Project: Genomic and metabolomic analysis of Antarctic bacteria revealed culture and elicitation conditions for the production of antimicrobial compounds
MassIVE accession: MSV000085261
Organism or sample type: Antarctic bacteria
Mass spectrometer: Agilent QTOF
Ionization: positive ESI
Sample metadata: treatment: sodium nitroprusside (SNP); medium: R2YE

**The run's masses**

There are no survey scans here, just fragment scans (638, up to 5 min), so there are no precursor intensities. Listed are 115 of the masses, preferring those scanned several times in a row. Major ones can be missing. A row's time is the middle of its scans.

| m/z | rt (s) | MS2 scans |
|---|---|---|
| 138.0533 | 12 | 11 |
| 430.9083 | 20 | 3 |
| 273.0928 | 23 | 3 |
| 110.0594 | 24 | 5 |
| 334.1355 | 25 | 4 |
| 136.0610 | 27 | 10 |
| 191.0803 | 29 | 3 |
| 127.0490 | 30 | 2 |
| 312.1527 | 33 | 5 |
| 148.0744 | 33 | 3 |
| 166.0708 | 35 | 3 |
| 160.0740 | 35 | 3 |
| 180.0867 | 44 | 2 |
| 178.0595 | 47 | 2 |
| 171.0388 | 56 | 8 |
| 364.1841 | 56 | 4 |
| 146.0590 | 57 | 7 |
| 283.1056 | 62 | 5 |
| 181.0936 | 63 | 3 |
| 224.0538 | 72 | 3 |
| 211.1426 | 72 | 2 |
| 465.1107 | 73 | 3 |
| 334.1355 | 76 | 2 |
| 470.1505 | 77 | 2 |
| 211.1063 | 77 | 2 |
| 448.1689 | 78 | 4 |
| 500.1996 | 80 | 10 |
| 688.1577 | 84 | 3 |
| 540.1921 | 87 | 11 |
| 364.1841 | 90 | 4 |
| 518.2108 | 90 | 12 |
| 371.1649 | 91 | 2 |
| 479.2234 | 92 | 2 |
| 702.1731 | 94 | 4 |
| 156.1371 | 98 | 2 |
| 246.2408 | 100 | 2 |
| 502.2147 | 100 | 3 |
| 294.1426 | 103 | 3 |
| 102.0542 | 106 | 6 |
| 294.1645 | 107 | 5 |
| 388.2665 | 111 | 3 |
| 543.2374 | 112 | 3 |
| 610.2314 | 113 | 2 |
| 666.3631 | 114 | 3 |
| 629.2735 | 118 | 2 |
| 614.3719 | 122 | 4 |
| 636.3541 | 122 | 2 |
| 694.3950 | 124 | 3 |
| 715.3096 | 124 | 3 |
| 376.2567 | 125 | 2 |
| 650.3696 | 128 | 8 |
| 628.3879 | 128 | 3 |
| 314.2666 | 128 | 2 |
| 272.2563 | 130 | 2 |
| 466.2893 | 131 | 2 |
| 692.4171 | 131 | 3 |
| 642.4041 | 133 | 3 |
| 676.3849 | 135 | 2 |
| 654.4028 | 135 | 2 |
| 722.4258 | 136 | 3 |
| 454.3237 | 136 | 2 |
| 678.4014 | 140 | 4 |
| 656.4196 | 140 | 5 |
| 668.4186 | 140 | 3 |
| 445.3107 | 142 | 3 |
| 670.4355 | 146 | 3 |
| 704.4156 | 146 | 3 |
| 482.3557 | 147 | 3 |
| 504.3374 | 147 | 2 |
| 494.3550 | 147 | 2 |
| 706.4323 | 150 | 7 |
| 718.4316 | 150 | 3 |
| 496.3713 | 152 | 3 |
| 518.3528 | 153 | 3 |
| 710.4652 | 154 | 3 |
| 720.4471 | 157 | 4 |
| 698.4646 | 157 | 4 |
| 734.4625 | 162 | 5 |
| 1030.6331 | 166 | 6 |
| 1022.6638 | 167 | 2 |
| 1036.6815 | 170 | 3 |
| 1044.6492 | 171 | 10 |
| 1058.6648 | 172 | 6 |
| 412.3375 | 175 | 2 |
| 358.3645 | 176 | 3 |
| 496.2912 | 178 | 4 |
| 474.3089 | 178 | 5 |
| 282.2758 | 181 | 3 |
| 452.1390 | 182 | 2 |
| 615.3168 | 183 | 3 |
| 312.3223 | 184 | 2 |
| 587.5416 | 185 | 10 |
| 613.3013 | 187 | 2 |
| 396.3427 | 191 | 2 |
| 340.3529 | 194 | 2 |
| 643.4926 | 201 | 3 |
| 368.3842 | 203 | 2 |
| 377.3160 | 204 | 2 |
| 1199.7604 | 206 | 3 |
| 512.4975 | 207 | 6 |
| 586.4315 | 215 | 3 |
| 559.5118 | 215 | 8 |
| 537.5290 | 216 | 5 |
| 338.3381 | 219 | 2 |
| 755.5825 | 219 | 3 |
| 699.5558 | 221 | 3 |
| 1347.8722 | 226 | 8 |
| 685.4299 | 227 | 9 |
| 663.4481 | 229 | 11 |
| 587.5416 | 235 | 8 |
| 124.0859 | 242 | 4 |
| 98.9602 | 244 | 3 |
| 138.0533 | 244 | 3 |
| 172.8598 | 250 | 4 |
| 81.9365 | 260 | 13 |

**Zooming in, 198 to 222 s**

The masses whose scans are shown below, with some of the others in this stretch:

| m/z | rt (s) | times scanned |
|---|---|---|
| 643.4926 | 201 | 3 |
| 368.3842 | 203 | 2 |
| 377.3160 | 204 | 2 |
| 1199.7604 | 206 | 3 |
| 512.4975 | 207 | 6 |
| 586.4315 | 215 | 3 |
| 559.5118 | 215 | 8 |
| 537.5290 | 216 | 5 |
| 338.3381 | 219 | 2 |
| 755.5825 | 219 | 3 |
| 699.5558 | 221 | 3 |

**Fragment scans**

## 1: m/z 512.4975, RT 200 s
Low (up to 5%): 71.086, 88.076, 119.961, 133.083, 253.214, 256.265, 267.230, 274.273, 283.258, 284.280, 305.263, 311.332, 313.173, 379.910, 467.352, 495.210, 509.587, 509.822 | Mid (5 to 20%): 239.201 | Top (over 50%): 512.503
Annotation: Best ion formula, uncertain: C32H66NO3+. This scan alone may not settle the call.
Annotated peaks:
71.086 = C5H11+
88.076 = C4H10NO+
239.201 = C15H27O2+
253.214 = C16H29O2+
256.265 = C16H34NO+
267.230 = C17H31O2+
274.273 = C16H36NO2+
311.332 = C21H43O+
512.503 = C32H66NO3+ precursor

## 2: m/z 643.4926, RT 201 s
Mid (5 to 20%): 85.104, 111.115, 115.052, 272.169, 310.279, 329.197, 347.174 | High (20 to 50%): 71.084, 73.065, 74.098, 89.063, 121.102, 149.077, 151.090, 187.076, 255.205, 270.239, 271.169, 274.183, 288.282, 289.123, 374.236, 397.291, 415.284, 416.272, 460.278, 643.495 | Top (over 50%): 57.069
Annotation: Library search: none. No confident formula. By mass alone: 121.102 C9H13+, 111.115 C8H15+, 71.084 C5H11+, 57.069 C4H9+.

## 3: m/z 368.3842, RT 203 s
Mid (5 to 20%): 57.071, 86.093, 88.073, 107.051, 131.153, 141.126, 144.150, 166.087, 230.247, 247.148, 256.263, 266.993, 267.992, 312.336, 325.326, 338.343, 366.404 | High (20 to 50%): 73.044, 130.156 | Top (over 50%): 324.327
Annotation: Ion formula C24H50NO+; adduct and structure open. This scan alone may not settle the call.

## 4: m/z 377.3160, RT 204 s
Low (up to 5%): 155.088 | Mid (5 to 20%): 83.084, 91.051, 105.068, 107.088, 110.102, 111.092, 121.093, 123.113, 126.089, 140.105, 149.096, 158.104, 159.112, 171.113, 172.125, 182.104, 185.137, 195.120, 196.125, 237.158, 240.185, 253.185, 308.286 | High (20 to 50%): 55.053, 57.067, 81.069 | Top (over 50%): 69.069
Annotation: Ion formula C28H41+; adduct and structure open. Class: Steroids and steroid derivatives. This scan alone may not settle the call.
Annotated peaks:
55.053 = C4H7+
69.069 = C5H9+
81.069 = C6H9+
83.084 = C6H11+
105.068 = C8H9+

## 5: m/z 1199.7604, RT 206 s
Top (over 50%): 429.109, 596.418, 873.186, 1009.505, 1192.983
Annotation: Best ion formula, uncertain: C73H108NaO12+. This scan alone may not settle the call.

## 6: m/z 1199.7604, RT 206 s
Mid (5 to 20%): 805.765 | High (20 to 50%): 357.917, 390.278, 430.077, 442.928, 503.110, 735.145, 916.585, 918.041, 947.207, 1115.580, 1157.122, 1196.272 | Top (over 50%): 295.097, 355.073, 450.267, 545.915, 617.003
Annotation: Best ion formula, uncertain: C73H108NaO12+. This scan alone may not settle the call.

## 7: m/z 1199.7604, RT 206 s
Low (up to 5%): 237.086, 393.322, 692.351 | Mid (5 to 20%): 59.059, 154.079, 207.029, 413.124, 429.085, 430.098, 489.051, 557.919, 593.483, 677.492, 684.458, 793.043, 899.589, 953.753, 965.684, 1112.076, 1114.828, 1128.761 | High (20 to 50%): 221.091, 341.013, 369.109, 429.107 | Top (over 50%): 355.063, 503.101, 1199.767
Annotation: [M+Na]+ of C73H108O12, probably Antioxidant 1010, CC(C)(C)c1cc(CCC(=O)OCC(COC(=O)CCc2cc(C(C)(C)C)c(O)c(C(C)(C)C)c2)(COC(=O)CCc2cc(C(C)(C)C)c(O)c(C(C)(C)C)c2)COC(=O)CCc2cc(C(C)(C)C)c(O)c(C(C)(C)C)c2)cc(C(C)(C)C)c1O. This scan alone may not settle the call.
Candidates for C73H108O12 [M+Na]+, with the chance of each:
Antioxidant 1010, CC(C)(C)c1cc(CCC(=O)OCC(COC(=O)CCc2cc(C(C)(C)C)c(O)c(C(C)(C)C)c2)(COC(=O)CCc2cc(C(C)(C)C)c(O)c(C(C)(C)C)c2)COC(=O)CCc2cc(C(C)(C)C)c(O)c(C(C)(C)C)c2)cc(C(C)(C)C)c1O 0.89
not listed 0.11
Annotated peaks:
207.029 = C10H7O5+
221.091 = C14H14NaO+
237.086 = C14H14NaO2+
393.322 = C21H45O6+
413.124 = C22H21O8+
1199.767 = C73H108NaO12+ precursor

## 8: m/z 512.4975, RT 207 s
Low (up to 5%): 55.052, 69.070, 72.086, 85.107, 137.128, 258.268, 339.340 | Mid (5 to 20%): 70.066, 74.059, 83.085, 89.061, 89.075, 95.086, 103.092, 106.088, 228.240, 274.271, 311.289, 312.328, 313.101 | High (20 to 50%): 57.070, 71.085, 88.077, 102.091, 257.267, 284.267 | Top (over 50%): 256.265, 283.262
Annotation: Best ion formula, uncertain: C32H66NO3+. This scan alone may not settle the call.
Annotated peaks:
57.070 = C4H9+
69.070 = C5H9+
70.066 = C4H8N+
71.085 = C5H11+
74.059 = C3H8NO+
83.085 = C6H11+
88.077 = C4H10NO+
95.086 = C7H11+
102.091 = C5H12NO+
256.265 = C16H34NO+
274.271 = C16H36NO2+
283.262 = C18H35O2+
312.328 = C20H42NO+

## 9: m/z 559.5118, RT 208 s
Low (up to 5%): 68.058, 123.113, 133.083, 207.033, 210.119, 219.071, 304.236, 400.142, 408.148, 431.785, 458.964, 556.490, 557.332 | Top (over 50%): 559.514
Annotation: Best ion formula, uncertain: C34H68N2NaO2+. This ion alone may not settle the call.

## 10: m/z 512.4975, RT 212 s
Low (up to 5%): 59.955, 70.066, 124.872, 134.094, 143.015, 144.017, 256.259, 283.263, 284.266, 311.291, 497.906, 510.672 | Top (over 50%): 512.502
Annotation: Best ion formula, uncertain: C32H66NO3+. This scan alone may not settle the call.

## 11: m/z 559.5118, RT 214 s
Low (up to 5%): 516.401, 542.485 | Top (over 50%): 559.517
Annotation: Tentatively N-[2-(hexadecanoylamino)ethyl]hexadecanamide, CCCCCCCCCCCCCCCC(=O)NCCNC(=O)CCCCCCCCCCCCCCC or a related isomer (C34H68N2O2, [M+Na]+). Class: Fatty Acyls. This ion alone may not settle the call.
Annotated peaks:
542.485 = C34H65NNaO2+ (NH3 lost)
559.517 = C34H68N2NaO2+ precursor

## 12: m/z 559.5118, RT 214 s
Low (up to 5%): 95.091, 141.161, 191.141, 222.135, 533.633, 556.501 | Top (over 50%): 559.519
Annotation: Ion formula C34H68N2NaO2+; adduct and structure open. This ion alone may not settle the call.

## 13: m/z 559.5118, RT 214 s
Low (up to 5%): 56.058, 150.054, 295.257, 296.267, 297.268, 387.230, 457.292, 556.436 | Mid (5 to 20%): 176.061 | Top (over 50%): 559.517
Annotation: Ion formula C34H68N2NaO2+; adduct and structure open. This ion alone may not settle the call.

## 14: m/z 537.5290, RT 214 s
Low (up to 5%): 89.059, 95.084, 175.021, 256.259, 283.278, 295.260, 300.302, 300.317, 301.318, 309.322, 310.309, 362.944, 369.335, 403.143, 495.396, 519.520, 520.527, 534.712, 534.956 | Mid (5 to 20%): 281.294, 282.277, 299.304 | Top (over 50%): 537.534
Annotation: Comes out with scan 11, and together they fit one molecule, C34H68N2O2, as [M+Na]+ there and [M+H]+ here. Tentatively N-[2-(hexadecanoylamino)ethyl]hexadecanamide, CCCCCCCCCCCCCCCC(=O)NCCNC(=O)CCCCCCCCCCCCCCC or a related isomer (C34H68N2O2, [M+H]+). Class: Fatty Acyls.
Annotated peaks:
95.084 = C7H11+
281.294 = C18H37N2+
282.277 = C18H36NO+
295.260 = C19H35O2+
299.304 = C18H39N2O+
301.318 = C18H41N2O+
310.309 = C20H40NO+
519.520 = C34H67N2O+ (H2O lost)
537.534 = C34H69N2O2+ precursor

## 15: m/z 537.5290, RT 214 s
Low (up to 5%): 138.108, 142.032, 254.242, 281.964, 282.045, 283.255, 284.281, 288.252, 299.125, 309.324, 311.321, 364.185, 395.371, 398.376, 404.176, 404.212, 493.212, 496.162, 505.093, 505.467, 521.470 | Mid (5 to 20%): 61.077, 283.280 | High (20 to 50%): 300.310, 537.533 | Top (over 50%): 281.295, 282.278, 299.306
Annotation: Elutes with scan 11, and the two masses fit one molecule, C34H68N2O2, as [M+Na]+ there and [M+H]+ here. Tentatively N-[2-(hexadecanoylamino)ethyl]hexadecanamide, CCCCCCCCCCCCCCCC(=O)NCCNC(=O)CCCCCCCCCCCCCCC or a related isomer (C34H68N2O2, [M+H]+). Class: Fatty Acyls.
Annotated peaks:
61.077 = C2H9N2+
281.295 = C18H37N2+
282.278 = C18H36NO+
299.306 = C18H39N2O+
537.533 = C34H69N2O2+ precursor

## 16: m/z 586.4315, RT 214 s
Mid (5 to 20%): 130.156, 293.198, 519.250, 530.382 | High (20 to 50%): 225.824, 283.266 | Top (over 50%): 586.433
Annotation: Best ion formula, uncertain: C36H61NO3P+. This scan alone may not settle the call.

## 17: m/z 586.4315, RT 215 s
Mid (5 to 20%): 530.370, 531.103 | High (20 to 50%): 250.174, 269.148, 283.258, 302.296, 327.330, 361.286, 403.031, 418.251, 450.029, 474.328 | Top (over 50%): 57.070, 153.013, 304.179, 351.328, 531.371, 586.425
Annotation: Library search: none. No confident formula. Mass differences fit C4H8 to 530.370. By mass alone: 57.070 C4H9+.

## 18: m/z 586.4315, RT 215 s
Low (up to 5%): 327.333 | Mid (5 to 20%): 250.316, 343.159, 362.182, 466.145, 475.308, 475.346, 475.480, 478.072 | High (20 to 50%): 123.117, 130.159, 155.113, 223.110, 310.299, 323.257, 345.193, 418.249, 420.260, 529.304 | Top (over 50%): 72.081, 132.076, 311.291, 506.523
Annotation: Best ion formula, uncertain: C36H61NO3P+. This scan alone may not settle the call. Much of the strong signal is not assigned to this ion.

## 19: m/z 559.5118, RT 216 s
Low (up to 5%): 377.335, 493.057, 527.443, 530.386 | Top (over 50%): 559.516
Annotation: Ion formula C34H68N2NaO2+; adduct and structure open. This ion alone may not settle the call.

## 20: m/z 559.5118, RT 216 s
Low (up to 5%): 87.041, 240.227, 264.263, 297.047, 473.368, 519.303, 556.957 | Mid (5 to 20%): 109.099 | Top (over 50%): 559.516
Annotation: Ion formula C34H68N2NaO2+; adduct and structure open. This ion alone may not settle the call.

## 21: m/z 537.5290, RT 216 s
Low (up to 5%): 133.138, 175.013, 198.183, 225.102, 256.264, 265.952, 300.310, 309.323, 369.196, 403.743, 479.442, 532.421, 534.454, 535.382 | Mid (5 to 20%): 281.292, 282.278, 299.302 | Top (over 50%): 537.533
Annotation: Comes out with scan 11, and together they fit one molecule, C34H68N2O2, as [M+Na]+ there and [M+H]+ here. [M+H]+ of C34H68N2O2; probably N-[2-(hexadecanoylamino)ethyl]hexadecanamide, CCCCCCCCCCCCCCCC(=O)NCCNC(=O)CCCCCCCCCCCCCCC or a near isomer. Class: Fatty Acyls.
Annotated peaks:
198.183 = C12H24NO+
256.264 = C16H34NO+
281.292 = C18H37N2+
282.278 = C18H36NO+
299.302 = C18H39N2O+
537.533 = C34H69N2O2+ precursor

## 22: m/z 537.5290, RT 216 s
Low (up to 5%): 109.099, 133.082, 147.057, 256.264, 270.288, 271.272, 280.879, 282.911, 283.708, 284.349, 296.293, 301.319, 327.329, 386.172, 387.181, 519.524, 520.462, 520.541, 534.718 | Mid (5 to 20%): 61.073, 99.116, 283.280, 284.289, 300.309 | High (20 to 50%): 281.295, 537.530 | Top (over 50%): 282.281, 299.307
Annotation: Elutes with scan 11, and the two masses fit one molecule, C34H68N2O2, as [M+Na]+ there and [M+H]+ here. That would make the ion C34H69N2O2+.

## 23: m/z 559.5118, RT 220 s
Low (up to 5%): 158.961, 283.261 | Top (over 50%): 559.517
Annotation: Elutes with scan 21, and together they fit one molecule, C34H68N2O2, as [M+H]+ there and [M+Na]+ here. That would make the ion C34H68N2NaO2+.
Annotated peaks:
283.261 = C18H35O2+
559.517 = C34H68N2NaO2+ precursor

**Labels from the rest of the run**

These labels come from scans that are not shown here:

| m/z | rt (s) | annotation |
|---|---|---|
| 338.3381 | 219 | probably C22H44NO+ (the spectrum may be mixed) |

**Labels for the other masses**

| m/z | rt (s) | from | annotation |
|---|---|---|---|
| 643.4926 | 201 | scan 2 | unknown |
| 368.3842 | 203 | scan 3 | probably C24H50NO+ |
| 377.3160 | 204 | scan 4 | probably C28H41+ |
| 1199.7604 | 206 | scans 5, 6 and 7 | likely Antioxidant 1010, C73H108O12 [M+Na]+, usually a lab contaminant |
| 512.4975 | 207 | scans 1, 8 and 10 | tentatively C32H66NO3+ |
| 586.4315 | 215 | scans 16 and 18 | tentatively C36H61NO3P+ |
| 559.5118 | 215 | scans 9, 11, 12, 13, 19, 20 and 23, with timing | probably [M+Na]+ of the molecule that gives 537.5290 (likely N-[2-(hexadecanoylamino)ethyl]hexadecanamide or an isomer), usually a lab contaminant |
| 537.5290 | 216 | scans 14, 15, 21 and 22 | likely N-[2-(hexadecanoylamino)ethyl]hexadecanamide or an isomer, C34H68N2O2 [M+H]+, usually a lab contaminant |
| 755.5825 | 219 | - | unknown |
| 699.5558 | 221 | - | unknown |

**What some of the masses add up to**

- At 216 s, 2 masses probably come from one molecule, likely N-[2-(hexadecanoylamino)ethyl]hexadecanamide or an isomer (C34H68N2O2), usually a lab contaminant: 537.5290 [M+H]+ and 559.5118 [M+Na]+.